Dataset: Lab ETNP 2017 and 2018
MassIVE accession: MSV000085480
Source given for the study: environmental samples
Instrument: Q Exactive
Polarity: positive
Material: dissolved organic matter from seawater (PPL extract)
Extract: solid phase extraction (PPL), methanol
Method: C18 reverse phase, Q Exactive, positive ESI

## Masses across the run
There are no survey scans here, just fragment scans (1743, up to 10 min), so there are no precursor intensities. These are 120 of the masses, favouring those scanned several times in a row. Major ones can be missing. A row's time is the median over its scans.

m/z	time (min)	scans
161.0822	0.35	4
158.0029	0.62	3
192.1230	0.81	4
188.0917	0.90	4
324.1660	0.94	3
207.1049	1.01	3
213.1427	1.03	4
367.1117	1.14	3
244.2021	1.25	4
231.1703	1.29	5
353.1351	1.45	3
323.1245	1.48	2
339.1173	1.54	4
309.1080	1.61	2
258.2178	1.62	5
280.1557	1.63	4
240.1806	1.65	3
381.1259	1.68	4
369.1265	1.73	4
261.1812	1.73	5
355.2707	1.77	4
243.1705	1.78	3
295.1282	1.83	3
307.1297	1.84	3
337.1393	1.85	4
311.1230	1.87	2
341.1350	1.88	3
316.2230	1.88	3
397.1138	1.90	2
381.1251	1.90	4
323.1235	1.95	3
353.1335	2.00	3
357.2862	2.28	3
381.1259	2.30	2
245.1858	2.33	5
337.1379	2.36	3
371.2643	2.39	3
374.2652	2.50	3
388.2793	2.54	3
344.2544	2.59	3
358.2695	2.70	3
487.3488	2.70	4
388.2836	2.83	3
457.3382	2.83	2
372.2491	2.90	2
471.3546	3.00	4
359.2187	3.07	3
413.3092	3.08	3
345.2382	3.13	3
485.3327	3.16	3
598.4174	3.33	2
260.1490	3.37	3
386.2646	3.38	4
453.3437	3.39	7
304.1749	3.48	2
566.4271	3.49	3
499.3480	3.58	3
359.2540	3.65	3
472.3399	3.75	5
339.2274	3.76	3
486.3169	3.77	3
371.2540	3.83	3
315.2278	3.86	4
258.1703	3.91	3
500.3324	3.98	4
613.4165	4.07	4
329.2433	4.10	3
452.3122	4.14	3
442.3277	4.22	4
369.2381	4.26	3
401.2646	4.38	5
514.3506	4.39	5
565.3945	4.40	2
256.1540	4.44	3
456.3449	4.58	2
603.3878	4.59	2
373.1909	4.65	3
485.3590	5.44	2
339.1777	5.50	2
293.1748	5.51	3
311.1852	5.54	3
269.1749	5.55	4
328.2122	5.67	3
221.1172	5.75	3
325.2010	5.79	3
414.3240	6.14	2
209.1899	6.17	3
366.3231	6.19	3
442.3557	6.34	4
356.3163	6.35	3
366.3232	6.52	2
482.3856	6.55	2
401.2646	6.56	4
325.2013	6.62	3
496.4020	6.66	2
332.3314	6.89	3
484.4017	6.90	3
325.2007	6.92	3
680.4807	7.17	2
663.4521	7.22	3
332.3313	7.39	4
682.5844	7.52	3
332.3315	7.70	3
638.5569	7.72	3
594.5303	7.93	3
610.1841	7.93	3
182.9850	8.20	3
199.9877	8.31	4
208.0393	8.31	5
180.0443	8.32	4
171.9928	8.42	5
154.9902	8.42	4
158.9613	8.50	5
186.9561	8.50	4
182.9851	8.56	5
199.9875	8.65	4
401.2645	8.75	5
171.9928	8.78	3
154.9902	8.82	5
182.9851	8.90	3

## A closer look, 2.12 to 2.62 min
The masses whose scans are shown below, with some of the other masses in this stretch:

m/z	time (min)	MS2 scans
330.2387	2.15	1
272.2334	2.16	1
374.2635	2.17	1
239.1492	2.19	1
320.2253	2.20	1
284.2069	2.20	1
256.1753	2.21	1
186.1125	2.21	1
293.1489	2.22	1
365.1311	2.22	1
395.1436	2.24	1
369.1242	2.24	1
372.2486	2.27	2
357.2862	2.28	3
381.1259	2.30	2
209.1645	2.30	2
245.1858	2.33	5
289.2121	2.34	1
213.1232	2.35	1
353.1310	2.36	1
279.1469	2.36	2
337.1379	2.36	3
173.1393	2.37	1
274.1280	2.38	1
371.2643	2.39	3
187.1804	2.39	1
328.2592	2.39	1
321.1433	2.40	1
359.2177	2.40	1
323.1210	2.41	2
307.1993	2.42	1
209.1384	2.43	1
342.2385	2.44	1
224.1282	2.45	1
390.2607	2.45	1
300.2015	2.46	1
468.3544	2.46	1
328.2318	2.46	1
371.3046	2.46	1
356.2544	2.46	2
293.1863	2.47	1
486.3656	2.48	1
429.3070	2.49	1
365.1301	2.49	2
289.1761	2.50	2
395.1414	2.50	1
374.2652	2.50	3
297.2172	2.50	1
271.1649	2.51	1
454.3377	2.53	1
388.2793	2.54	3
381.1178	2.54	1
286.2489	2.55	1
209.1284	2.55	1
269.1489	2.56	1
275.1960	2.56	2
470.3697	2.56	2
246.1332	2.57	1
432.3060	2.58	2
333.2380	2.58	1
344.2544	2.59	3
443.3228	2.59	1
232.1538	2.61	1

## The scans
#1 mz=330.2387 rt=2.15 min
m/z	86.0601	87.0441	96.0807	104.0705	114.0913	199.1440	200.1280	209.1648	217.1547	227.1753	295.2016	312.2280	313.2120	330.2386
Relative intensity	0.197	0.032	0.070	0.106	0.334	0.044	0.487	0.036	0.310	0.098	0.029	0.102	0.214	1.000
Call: Ion C16H32N3O4+, likely [M+H]+ of C16H31N3O4; structure open. Class: Carboxylic acids and derivatives.
Possible structures for C16H31N3O4 [M+H]+ (probability):
  NCCCCCC(=O)NCCCCCC(=O)NCCCC(=O)O (in silico) (0.21)
  other (0.79)
Peak assignments:
  86.0601 C4H8NO+
  87.0441 C4H7O2+
  96.0807 C6H10N+
  104.0705 C4H10NO2+
  114.0913 C6H12NO+
  199.1440 C10H19N2O2+
  200.1280 C10H18NO3+
  209.1648 C12H21N2O+
  217.1547 C10H21N2O3+
  227.1753 C12H23N2O2+
  295.2016 C16H27N2O3+
  312.2280 C16H30N3O3+
  313.2120 C16H29N2O4+
  330.2386 C16H32N3O4+ precursor

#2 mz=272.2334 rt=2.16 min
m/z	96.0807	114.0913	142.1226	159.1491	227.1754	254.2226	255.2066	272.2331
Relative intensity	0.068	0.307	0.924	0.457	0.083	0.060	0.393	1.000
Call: Ion C14H30N3O2+, likely [M+H]+ of C14H29N3O2; structure open.
Possible structures for C14H29N3O2 [M+H]+ (probability):
  CN(C)C(=O)CCCCCNC(=O)CCCCCN (in silico) (0.10)
  6-amino-N-[6-(ethylamino)-6-oxohexyl]hexanamide, CCNC(=O)CCCCCNC(=O)CCCCCN (0.09)
  other (0.81)
Peak assignments:
  96.0807 C6H10N+
  114.0913 C6H12NO+
  142.1226 C8H16NO+
  159.1491 C8H19N2O+
  227.1754 C12H23N2O2+
  254.2226 C14H28N3O+
  255.2066 C14H27N2O2+
  272.2331 C14H30N3O2+ precursor

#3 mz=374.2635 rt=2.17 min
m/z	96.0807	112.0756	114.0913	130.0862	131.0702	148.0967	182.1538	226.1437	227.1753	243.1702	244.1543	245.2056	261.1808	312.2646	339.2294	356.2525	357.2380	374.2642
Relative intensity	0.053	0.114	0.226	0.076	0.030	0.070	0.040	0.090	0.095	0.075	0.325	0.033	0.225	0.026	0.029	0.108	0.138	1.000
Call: Ion C18H36N3O5+, likely [M+H]+ of C18H35N3O5; structure open.
Possible structures for C18H35N3O5 [M+H]+ (probability):
  6-amino-7-(6-aminohexanoylamino)dodecanedioic acid, NCCCCCC(=O)NC(CCCCC(=O)O)C(N)CCCCC(=O)O (0.12)
  NCCCCCC(=O)NCCCCCC(=O)NCCCC(O)CC(=O)O (in silico) (0.06)
  other (0.82)
Peak assignments:
  96.0807 C6H10N+
  112.0756 C6H10NO+
  114.0913 C6H12NO+
  130.0862 C6H12NO2+
  131.0702 C6H11O3+
  148.0967 C6H14NO3+
  182.1538 C11H20NO+
  226.1437 C12H20NO3+
  227.1753 C12H23N2O2+
  243.1702 C12H23N2O3+
  244.1543 C12H22NO4+
  261.1808 C12H25N2O4+
  312.2646 C17H34N3O2+
  339.2294 C18H31N2O4+
  357.2380 C18H33N2O5+
  374.2642 C18H36N3O5+ precursor

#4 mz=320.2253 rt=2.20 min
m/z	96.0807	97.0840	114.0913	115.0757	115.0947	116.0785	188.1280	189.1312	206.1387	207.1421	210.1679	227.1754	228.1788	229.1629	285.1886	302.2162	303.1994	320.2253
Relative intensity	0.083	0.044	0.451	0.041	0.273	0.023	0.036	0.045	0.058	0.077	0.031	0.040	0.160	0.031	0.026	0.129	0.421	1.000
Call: Ion formula probably C16H34NO3S+.
Peak assignments:
  96.0807 C6H10N+
  114.0913 C6H12NO+
  115.0757 C6H11O2+
  188.1280 C9H18NO3+
  189.1312 C10H21OS+
  207.1421 C10H23O2S+
  228.1788 C13H26NS+
  229.1629 C13H25OS+
  285.1886 C16H29O2S+
  302.2162 C16H32NO2S+
  303.1994 C16H31O3S+
  320.2253 C16H34NO3S+ precursor

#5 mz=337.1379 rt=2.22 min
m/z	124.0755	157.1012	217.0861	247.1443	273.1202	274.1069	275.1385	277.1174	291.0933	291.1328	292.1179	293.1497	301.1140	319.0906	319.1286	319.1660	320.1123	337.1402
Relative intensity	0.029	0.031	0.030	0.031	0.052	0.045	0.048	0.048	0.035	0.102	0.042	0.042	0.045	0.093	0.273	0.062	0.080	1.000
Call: Ion formula probably C16H21N2O6+.
Peak assignments:
  124.0755 C7H10NO+
  157.1012 C12H13+
  217.0861 C13H13O3+
  247.1443 C14H19N2O2+
  273.1202 C12H19NO6+•
  274.1069 C15H16NO4+
  275.1385 C15H19N2O3+
  277.1174 C14H17N2O4+
  291.1328 C15H19N2O4+
  292.1179 C15H18NO5+
  293.1497 C15H21N2O4+
  319.1286 C16H19N2O5+
  320.1123 C16H18NO6+
  337.1402 C16H21N2O6+ precursor

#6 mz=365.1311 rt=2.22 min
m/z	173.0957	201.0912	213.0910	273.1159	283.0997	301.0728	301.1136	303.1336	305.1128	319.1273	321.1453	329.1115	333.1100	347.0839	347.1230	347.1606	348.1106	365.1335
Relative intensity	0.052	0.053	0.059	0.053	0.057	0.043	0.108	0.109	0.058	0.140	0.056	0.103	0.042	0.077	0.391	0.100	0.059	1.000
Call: Ion formula probably C15H22N2NaO7+. This ion alone may not settle the call.
Peak assignments:
  173.0957 C12H13O+
  201.0912 C13H13O2+
  213.0910 C14H13O2+
  305.1128 C15H17N2O5+
  319.1273 C14H20N2NaO5+
  347.1230 C15H20N2NaO6+
  365.1335 C15H22N2NaO7+ precursor

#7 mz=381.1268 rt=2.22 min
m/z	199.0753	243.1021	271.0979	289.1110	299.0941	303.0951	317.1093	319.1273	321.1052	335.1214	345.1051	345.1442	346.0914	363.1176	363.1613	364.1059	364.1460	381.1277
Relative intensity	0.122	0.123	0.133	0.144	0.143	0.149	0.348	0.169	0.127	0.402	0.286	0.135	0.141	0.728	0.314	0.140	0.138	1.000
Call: Neutral losses: H2O to 363.1176, 2 H2O to 345.1051, CH2O2 to 335.1214, C2H4O2 to 321.1052. Ranked ion formulas (unconfirmed): C21H21N2O3S+, score 0.80; C18H22FN2O4S+, score 0.19. If right, neutral C21H20N2O3S, [M+H]+. Assuming C21H21N2O3S+: assigned product ions: 363.1176 C21H19N2O2S+, 346.0914 C21H16NO2S+, 345.1051 C21H17N2OS+, 335.1214 C20H19N2OS+, 321.1052 C19H17N2OS+, 319.1273 C20H19N2S+, 317.1093 C20H17N2S+, 303.0951 C19H15N2S+, 243.1021 C15H15O3+, 199.0753 C13H11O2+. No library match.

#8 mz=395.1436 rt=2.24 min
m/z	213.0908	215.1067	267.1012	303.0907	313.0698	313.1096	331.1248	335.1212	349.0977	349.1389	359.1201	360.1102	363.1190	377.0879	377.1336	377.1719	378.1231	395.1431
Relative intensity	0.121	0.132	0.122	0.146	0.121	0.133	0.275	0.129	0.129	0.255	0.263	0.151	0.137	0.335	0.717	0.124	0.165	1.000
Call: Neutral losses: H2O to 377.1336, CH2O2 to 349.1389, C2H4O2 to 335.1212. Formula: undetermined. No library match.

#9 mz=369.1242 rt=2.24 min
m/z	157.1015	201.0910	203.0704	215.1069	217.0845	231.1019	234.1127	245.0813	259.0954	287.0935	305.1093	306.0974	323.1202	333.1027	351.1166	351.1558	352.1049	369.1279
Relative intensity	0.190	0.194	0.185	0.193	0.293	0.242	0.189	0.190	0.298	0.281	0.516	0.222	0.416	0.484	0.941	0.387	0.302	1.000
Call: Neutral losses: 2 H2O to 333.1027, CH2O2 + H2O to 305.1093. By mass alone: 157.1015 C12H13+. Formula: undetermined. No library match.

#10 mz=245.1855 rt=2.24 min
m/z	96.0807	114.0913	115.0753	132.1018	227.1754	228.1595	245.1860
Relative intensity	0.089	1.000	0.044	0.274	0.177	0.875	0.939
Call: [M+H]+ of C12H24N2O3, probably N-(6-aminohexanoyl)-6-aminohexanoic acid, NCCCCCC(=O)NCCCCCC(=O)O. Class: Fatty Acyls.
Possible structures for C12H24N2O3 [M+H]+ (probability):
  N-(6-aminohexanoyl)-6-aminohexanoic acid, NCCCCCC(=O)NCCCCCC(=O)O (0.74)
  other (0.26)
Peak assignments:
  96.0807 C6H10N+
  114.0913 C6H12NO+ (piece *C(=O)CCCCCN)
  115.0753 C6H11O2+ (piece *CCCCCC(=O)O)
  132.1018 C6H14NO2+ (piece *NCCCCCC(=O)O)
  227.1754 C12H23N2O2+
  228.1595 C12H22NO3+
  245.1860 C12H25N2O3+ precursor

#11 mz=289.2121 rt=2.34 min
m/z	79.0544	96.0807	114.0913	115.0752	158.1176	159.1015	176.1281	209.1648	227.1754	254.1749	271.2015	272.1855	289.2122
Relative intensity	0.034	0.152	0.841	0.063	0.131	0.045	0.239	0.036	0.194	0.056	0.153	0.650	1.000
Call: Ion C14H29N2O4+, likely [M+H]+ of C14H28N2O4; structure open.
Possible structures for C14H28N2O4 [M+H]+ (probability):
  NCCCCCC(=O)NCCCCCC(=O)OCCO (in silico) (0.13)
  other (0.87)
Peak assignments:
  79.0544 C6H7+
  96.0807 C6H10N+
  114.0913 C6H12NO+
  115.0752 C6H11O2+
  158.1176 C8H16NO2+
  159.1015 C8H15O3+
  176.1281 C8H18NO3+
  209.1648 C12H21N2O+
  227.1754 C12H23N2O2+
  254.1749 C14H24NO3+
  271.2015 C14H27N2O3+
  272.1855 C14H26NO4+
  289.2122 C14H29N2O4+ precursor

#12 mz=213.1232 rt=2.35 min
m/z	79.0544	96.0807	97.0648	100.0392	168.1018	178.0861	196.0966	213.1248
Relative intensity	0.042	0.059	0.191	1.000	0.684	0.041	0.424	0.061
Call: Ion C10H17N2O3+, likely [M+H]+ of C10H16N2O3; structure open.
Peak assignments:
  79.0544 C6H7+
  96.0807 C6H10N+
  97.0648 C6H9O+
  100.0392 C4H6NO2+
  168.1018 C9H14NO2+
  178.0861 C10H12NO2+
  196.0966 C10H14NO3+
  213.1248 C10H17N2O3+ precursor

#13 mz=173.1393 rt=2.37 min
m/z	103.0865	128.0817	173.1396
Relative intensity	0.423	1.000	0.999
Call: Ion C7H17N4O+, likely [M+H]+ of C7H16N4O; structure open.
Peak assignments:
  103.0865 C4H11N2O+
  128.0817 C5H10N3O+
  173.1396 C7H17N4O+ precursor

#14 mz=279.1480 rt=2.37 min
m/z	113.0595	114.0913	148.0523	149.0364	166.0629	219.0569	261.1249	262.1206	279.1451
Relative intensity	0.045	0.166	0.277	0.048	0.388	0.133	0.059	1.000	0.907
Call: Neutral losses: NH3 to 262.1206. By mass alone: 114.0913 C6H12NO+. Formula: undetermined. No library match.

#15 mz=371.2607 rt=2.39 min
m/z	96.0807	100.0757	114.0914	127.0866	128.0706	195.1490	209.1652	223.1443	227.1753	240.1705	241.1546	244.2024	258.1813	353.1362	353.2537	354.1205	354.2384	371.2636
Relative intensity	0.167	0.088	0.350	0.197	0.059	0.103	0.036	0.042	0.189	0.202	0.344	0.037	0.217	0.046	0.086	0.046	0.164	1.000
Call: By mass alone: 128.0706 C6H10NO2+, 127.0866 C6H11N2O+, 114.0914 C6H12NO+, 100.0757 C5H10NO+, 96.0807 C6H10N+. Formula: undetermined. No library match.

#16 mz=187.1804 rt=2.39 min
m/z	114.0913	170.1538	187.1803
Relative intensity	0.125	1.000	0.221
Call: Ion C10H23N2O+, likely [M+H]+ of C10H22N2O; structure open.
Peak assignments:
  114.0913 C6H12NO+
  170.1538 C10H20NO+
  187.1803 C10H23N2O+ precursor

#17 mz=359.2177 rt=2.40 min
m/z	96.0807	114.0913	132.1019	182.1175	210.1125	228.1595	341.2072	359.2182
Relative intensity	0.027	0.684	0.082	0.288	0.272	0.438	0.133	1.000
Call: Ion C17H31N2O6+, likely [M+H]+ of C17H30N2O6; structure open.
Possible structures for C17H30N2O6 [M+H]+ (probability):
  O=C(O)CCCCCNC(=O)CCCCCNC(=O)CCCC(=O)O (in silico) (0.19)
  other (0.81)
Peak assignments:
  96.0807 C6H10N+
  114.0913 C6H12NO+
  132.1019 C6H14NO2+
  182.1175 C10H16NO2+
  210.1125 C11H16NO3+
  228.1595 C12H22NO3+
  341.2072 C17H29N2O5+
  359.2182 C17H31N2O6+ precursor

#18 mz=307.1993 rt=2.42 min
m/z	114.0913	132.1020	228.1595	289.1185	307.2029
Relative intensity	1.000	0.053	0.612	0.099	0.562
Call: By mass alone: 132.1020 C6H14NO2+, 114.0913 C6H12NO+. Formula: undetermined. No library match.

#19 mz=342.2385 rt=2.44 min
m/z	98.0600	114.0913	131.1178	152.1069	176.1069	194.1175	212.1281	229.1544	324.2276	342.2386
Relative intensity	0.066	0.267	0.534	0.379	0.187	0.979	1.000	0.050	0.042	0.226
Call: Composition C17H32N3O4+; not identified further.
Peak assignments:
  98.0600 C5H8NO+
  114.0913 C6H12NO+
  131.1178 C6H15N2O+
  152.1069 C9H14NO+
  176.1069 C11H14NO+
  194.1175 C11H16NO2+
  212.1281 C11H18NO3+
  229.1544 C11H21N2O3+
  324.2276 C17H30N3O3+
  342.2386 C17H32N3O4+ precursor

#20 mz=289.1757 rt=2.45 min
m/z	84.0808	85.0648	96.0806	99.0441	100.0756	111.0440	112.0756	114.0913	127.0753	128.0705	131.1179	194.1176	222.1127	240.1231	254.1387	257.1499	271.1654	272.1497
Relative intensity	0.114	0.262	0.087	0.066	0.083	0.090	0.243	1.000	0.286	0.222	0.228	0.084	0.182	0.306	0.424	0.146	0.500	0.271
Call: Composition C13H25N2O5+; not identified further.
Peak assignments:
  84.0808 C5H10N+
  85.0648 C5H9O+
  96.0806 C6H10N+
  99.0441 C5H7O2+
  100.0756 C5H10NO+
  111.0440 C6H7O2+
  112.0756 C6H10NO+
  114.0913 C6H12NO+
  127.0753 C7H11O2+
  128.0705 C6H10NO2+
  131.1179 C6H15N2O+
  194.1176 C11H16NO2+
  222.1127 C12H16NO3+
  240.1231 C12H18NO4+
  254.1387 C13H20NO4+
  257.1499 C12H21N2O4+
  271.1654 C13H23N2O4+
  272.1497 C13H22NO5+

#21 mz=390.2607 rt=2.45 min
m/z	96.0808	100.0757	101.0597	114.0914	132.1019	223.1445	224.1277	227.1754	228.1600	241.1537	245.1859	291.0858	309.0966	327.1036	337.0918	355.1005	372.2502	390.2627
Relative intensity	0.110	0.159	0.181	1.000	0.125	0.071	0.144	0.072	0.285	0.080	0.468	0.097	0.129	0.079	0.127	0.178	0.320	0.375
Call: Ion formula probably C18H36N3O6+.
Peak assignments:
  96.0808 C6H10N+
  100.0757 C5H10NO+
  101.0597 C5H9O2+
  114.0914 C6H12NO+
  132.1019 C6H14NO2+
  227.1754 C12H23N2O2+
  228.1600 C12H22NO3+
  241.1537 C12H21N2O3+
  245.1859 C12H25N2O3+
  372.2502 C18H34N3O5+
  390.2627 C18H36N3O6+ precursor

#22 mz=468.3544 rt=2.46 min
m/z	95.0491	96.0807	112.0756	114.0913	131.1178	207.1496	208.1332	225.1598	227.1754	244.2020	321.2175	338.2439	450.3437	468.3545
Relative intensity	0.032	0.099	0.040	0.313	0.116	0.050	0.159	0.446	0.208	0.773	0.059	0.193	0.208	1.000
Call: Composition C24H46N5O4+; not identified further.
Peak assignments:
  95.0491 C6H7O+
  96.0807 C6H10N+
  112.0756 C6H10NO+
  114.0913 C6H12NO+
  131.1178 C6H15N2O+
  207.1496 C12H19N2O+
  208.1332 C12H18NO2+
  225.1598 C12H21N2O2+
  227.1754 C12H23N2O2+
  244.2020 C12H26N3O2+
  321.2175 C18H29N2O3+
  338.2439 C18H32N3O3+
  450.3437 C24H44N5O3+
  468.3545 C24H46N5O4+ precursor

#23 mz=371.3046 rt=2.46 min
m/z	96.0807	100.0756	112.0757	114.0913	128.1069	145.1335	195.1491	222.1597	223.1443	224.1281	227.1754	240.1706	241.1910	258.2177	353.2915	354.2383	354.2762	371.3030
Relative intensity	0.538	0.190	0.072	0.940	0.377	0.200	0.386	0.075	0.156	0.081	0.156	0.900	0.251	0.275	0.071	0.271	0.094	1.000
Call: By mass alone: 145.1335 C7H17N2O+, 128.1069 C7H14NO+, 114.0913 C6H12NO+, 112.0757 C6H10NO+, 100.0756 C5H10NO+, 96.0807 C6H10N+. Formula: undetermined. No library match.

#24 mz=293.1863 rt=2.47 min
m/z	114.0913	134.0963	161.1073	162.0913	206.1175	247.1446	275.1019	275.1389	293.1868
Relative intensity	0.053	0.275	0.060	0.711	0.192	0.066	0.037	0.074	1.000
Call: Ion C16H25N2O3+; neutral C16H24N2O3, RDBE 6; structure open.
Peak assignments:
  114.0913 C6H12NO+
  134.0963 C9H12N+
  161.1073 C10H13N2+
  162.0913 C10H12NO+
  206.1175 C12H16NO2+
  247.1446 C14H19N2O2+
  293.1868 C16H25N2O3+ precursor

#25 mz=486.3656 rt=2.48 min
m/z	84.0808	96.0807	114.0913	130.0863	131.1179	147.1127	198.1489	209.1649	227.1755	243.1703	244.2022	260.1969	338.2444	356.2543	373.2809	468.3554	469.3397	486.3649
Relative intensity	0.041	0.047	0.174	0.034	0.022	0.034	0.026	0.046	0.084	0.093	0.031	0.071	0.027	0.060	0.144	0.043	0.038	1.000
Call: Ion C24H48N5O5+, likely [M+H]+ of C24H47N5O5; structure open.
Peak assignments:
  84.0808 C5H10N+
  96.0807 C6H10N+
  114.0913 C6H12NO+
  130.0863 C6H12NO2+
  131.1179 C6H15N2O+
  147.1127 C6H15N2O2+
  198.1489 C11H20NO2+
  209.1649 C12H21N2O+
  227.1755 C12H23N2O2+
  243.1703 C12H23N2O3+
  244.2022 C12H26N3O2+
  260.1969 C12H26N3O3+
  338.2444 C18H32N3O3+
  356.2543 C18H34N3O4+
  373.2809 C18H37N4O4+
  468.3554 C24H46N5O4+
  469.3397 C24H45N4O5+
  486.3649 C24H48N5O5+ precursor

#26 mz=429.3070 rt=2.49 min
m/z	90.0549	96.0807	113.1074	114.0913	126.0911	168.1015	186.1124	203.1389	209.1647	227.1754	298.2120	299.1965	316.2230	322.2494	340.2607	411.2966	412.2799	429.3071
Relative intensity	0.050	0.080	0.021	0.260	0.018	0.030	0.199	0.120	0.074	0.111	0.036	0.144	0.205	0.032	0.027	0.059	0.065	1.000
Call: Ion C21H41N4O5+, likely [M+H]+ of C21H40N4O5; structure open.
Possible structures for C21H40N4O5 [M+H]+ (probability):
  NCCCCCC(=O)NCCCCCC(=O)NCCCCCC(=O)NCCC(=O)O (in silico) (0.17)
  other (0.83)
Peak assignments:
  90.0549 C3H8NO2+
  96.0807 C6H10N+
  113.1074 C6H13N2+
  114.0913 C6H12NO+
  126.0911 C7H12NO+
  168.1015 C9H14NO2+
  186.1124 C9H16NO3+
  203.1389 C9H19N2O3+
  209.1647 C12H21N2O+
  227.1754 C12H23N2O2+
  298.2120 C15H28N3O3+
  299.1965 C15H27N2O4+
  316.2230 C15H30N3O4+
  322.2494 C18H32N3O2+
  411.2966 C21H39N4O4+
  412.2799 C21H38N3O5+
  429.3071 C21H41N4O5+ precursor

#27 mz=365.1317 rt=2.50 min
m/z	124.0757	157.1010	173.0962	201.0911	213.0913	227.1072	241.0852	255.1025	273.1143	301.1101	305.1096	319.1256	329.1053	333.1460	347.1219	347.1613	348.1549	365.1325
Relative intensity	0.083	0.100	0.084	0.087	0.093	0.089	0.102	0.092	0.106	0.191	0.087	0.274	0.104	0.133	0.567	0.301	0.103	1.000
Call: Ion formula probably C15H22N2NaO7+. This ion alone may not settle the call.
Peak assignments:
  124.0757 C7H10NO+
  157.1010 C12H13+
  173.0962 C12H13O+
  201.0911 C13H13O2+
  213.0913 C14H13O2+
  305.1096 C13H18N2NaO5+
  319.1256 C14H20N2NaO5+
  347.1219 C15H20N2NaO6+
  365.1325 C15H22N2NaO7+ precursor

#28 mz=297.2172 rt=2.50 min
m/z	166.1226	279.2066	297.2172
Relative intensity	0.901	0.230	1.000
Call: Composition C16H29N2O3+; not identified further.
Peak assignments:
  166.1226 C10H16NO+
  279.2066 C16H27N2O2+
  297.2172 C16H29N2O3+ precursor

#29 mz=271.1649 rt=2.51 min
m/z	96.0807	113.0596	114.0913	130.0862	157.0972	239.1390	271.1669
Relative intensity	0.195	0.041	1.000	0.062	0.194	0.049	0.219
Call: Composition C13H23N2O4+; not identified further.
Peak assignments:
  96.0807 C6H10N+
  113.0596 C6H9O2+
  114.0913 C6H12NO+
  130.0862 C6H12NO2+
  157.0972 C7H13N2O2+
  239.1390 C12H19N2O3+
  271.1669 C13H23N2O4+ precursor

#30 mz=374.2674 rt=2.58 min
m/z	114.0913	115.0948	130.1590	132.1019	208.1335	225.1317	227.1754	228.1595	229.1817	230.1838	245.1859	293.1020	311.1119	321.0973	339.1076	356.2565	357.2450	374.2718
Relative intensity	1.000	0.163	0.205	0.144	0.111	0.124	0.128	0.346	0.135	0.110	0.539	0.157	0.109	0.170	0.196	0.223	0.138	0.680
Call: Neutral losses: H2O to 356.2565. By mass alone: 132.1019 C6H14NO2+, 130.1590 C8H20N+, 114.0913 C6H12NO+. Formula: undetermined. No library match.

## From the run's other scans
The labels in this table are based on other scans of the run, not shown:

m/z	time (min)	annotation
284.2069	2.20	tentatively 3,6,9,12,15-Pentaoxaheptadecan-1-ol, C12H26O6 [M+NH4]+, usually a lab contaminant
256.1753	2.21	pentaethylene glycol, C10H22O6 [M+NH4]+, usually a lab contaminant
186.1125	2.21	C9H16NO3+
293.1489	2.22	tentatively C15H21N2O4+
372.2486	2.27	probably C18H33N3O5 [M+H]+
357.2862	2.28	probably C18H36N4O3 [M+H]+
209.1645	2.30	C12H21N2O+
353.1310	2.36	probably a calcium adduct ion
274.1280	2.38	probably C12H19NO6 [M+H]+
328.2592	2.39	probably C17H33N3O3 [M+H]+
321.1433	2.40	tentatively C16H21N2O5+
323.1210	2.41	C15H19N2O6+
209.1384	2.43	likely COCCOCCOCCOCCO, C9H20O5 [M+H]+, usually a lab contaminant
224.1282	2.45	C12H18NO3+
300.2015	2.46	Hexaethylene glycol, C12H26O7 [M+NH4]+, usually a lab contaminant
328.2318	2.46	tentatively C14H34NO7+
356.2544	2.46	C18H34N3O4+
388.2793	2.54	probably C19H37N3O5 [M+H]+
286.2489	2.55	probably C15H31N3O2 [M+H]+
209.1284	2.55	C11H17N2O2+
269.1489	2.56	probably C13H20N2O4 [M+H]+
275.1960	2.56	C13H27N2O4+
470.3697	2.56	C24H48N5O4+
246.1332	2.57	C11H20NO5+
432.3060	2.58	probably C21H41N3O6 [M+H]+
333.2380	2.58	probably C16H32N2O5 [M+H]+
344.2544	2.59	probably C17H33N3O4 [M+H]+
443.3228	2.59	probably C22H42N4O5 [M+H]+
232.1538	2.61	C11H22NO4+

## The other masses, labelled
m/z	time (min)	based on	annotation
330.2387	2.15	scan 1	probably C16H31N3O4 [M+H]+
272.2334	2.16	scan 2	probably C14H29N3O2 [M+H]+
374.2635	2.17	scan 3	probably C18H35N3O5 [M+H]+
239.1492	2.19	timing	probably [M+H]+ of the molecule that gives 256.1753 (pentaethylene glycol), usually a lab contaminant
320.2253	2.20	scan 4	tentatively C16H34NO3S+
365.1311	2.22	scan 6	tentatively C15H22N2NaO7+
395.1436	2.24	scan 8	unknown
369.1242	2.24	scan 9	unknown
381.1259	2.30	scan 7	unknown
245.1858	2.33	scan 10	likely N-(6-aminohexanoyl)-6-aminohexanoic acid, C12H24N2O3 [M+H]+, usually a lab contaminant
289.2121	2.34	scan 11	probably C14H28N2O4 [M+H]+
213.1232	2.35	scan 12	probably C10H16N2O3 [M+H]+
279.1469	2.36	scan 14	unknown
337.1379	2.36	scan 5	tentatively C16H21N2O6+
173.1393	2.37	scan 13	probably C7H16N4O [M+H]+
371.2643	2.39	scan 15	unknown
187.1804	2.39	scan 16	probably C10H22N2O [M+H]+
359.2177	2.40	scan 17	probably C17H30N2O6 [M+H]+
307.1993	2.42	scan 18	unknown
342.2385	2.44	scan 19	C17H32N3O4+
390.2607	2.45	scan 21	tentatively C18H36N3O6+
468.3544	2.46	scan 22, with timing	probably [M+H-H2O]+ of the molecule that gives 486.3656 (C24H47N5O5)
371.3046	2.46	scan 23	unknown
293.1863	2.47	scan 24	C16H25N2O3+
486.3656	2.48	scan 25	probably C24H47N5O5 [M+H]+
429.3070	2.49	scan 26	probably C21H40N4O5 [M+H]+
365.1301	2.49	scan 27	tentatively C15H22N2NaO7+
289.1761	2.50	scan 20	C13H25N2O5+
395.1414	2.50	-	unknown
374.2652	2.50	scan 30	unknown
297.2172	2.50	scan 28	C16H29N2O3+
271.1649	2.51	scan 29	C13H23N2O4+
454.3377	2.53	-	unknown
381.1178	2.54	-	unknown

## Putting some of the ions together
- At 2.21 min, 2 masses probably come from one molecule, pentaethylene glycol (C10H22O6), usually a lab contaminant: 256.1753 [M+NH4]+ and 239.1492 [M+H]+.
- At 2.48 min, 2 masses probably come from one molecule, C24H47N5O5: 486.3656 [M+H]+ and 468.3544 [M+H-H2O]+.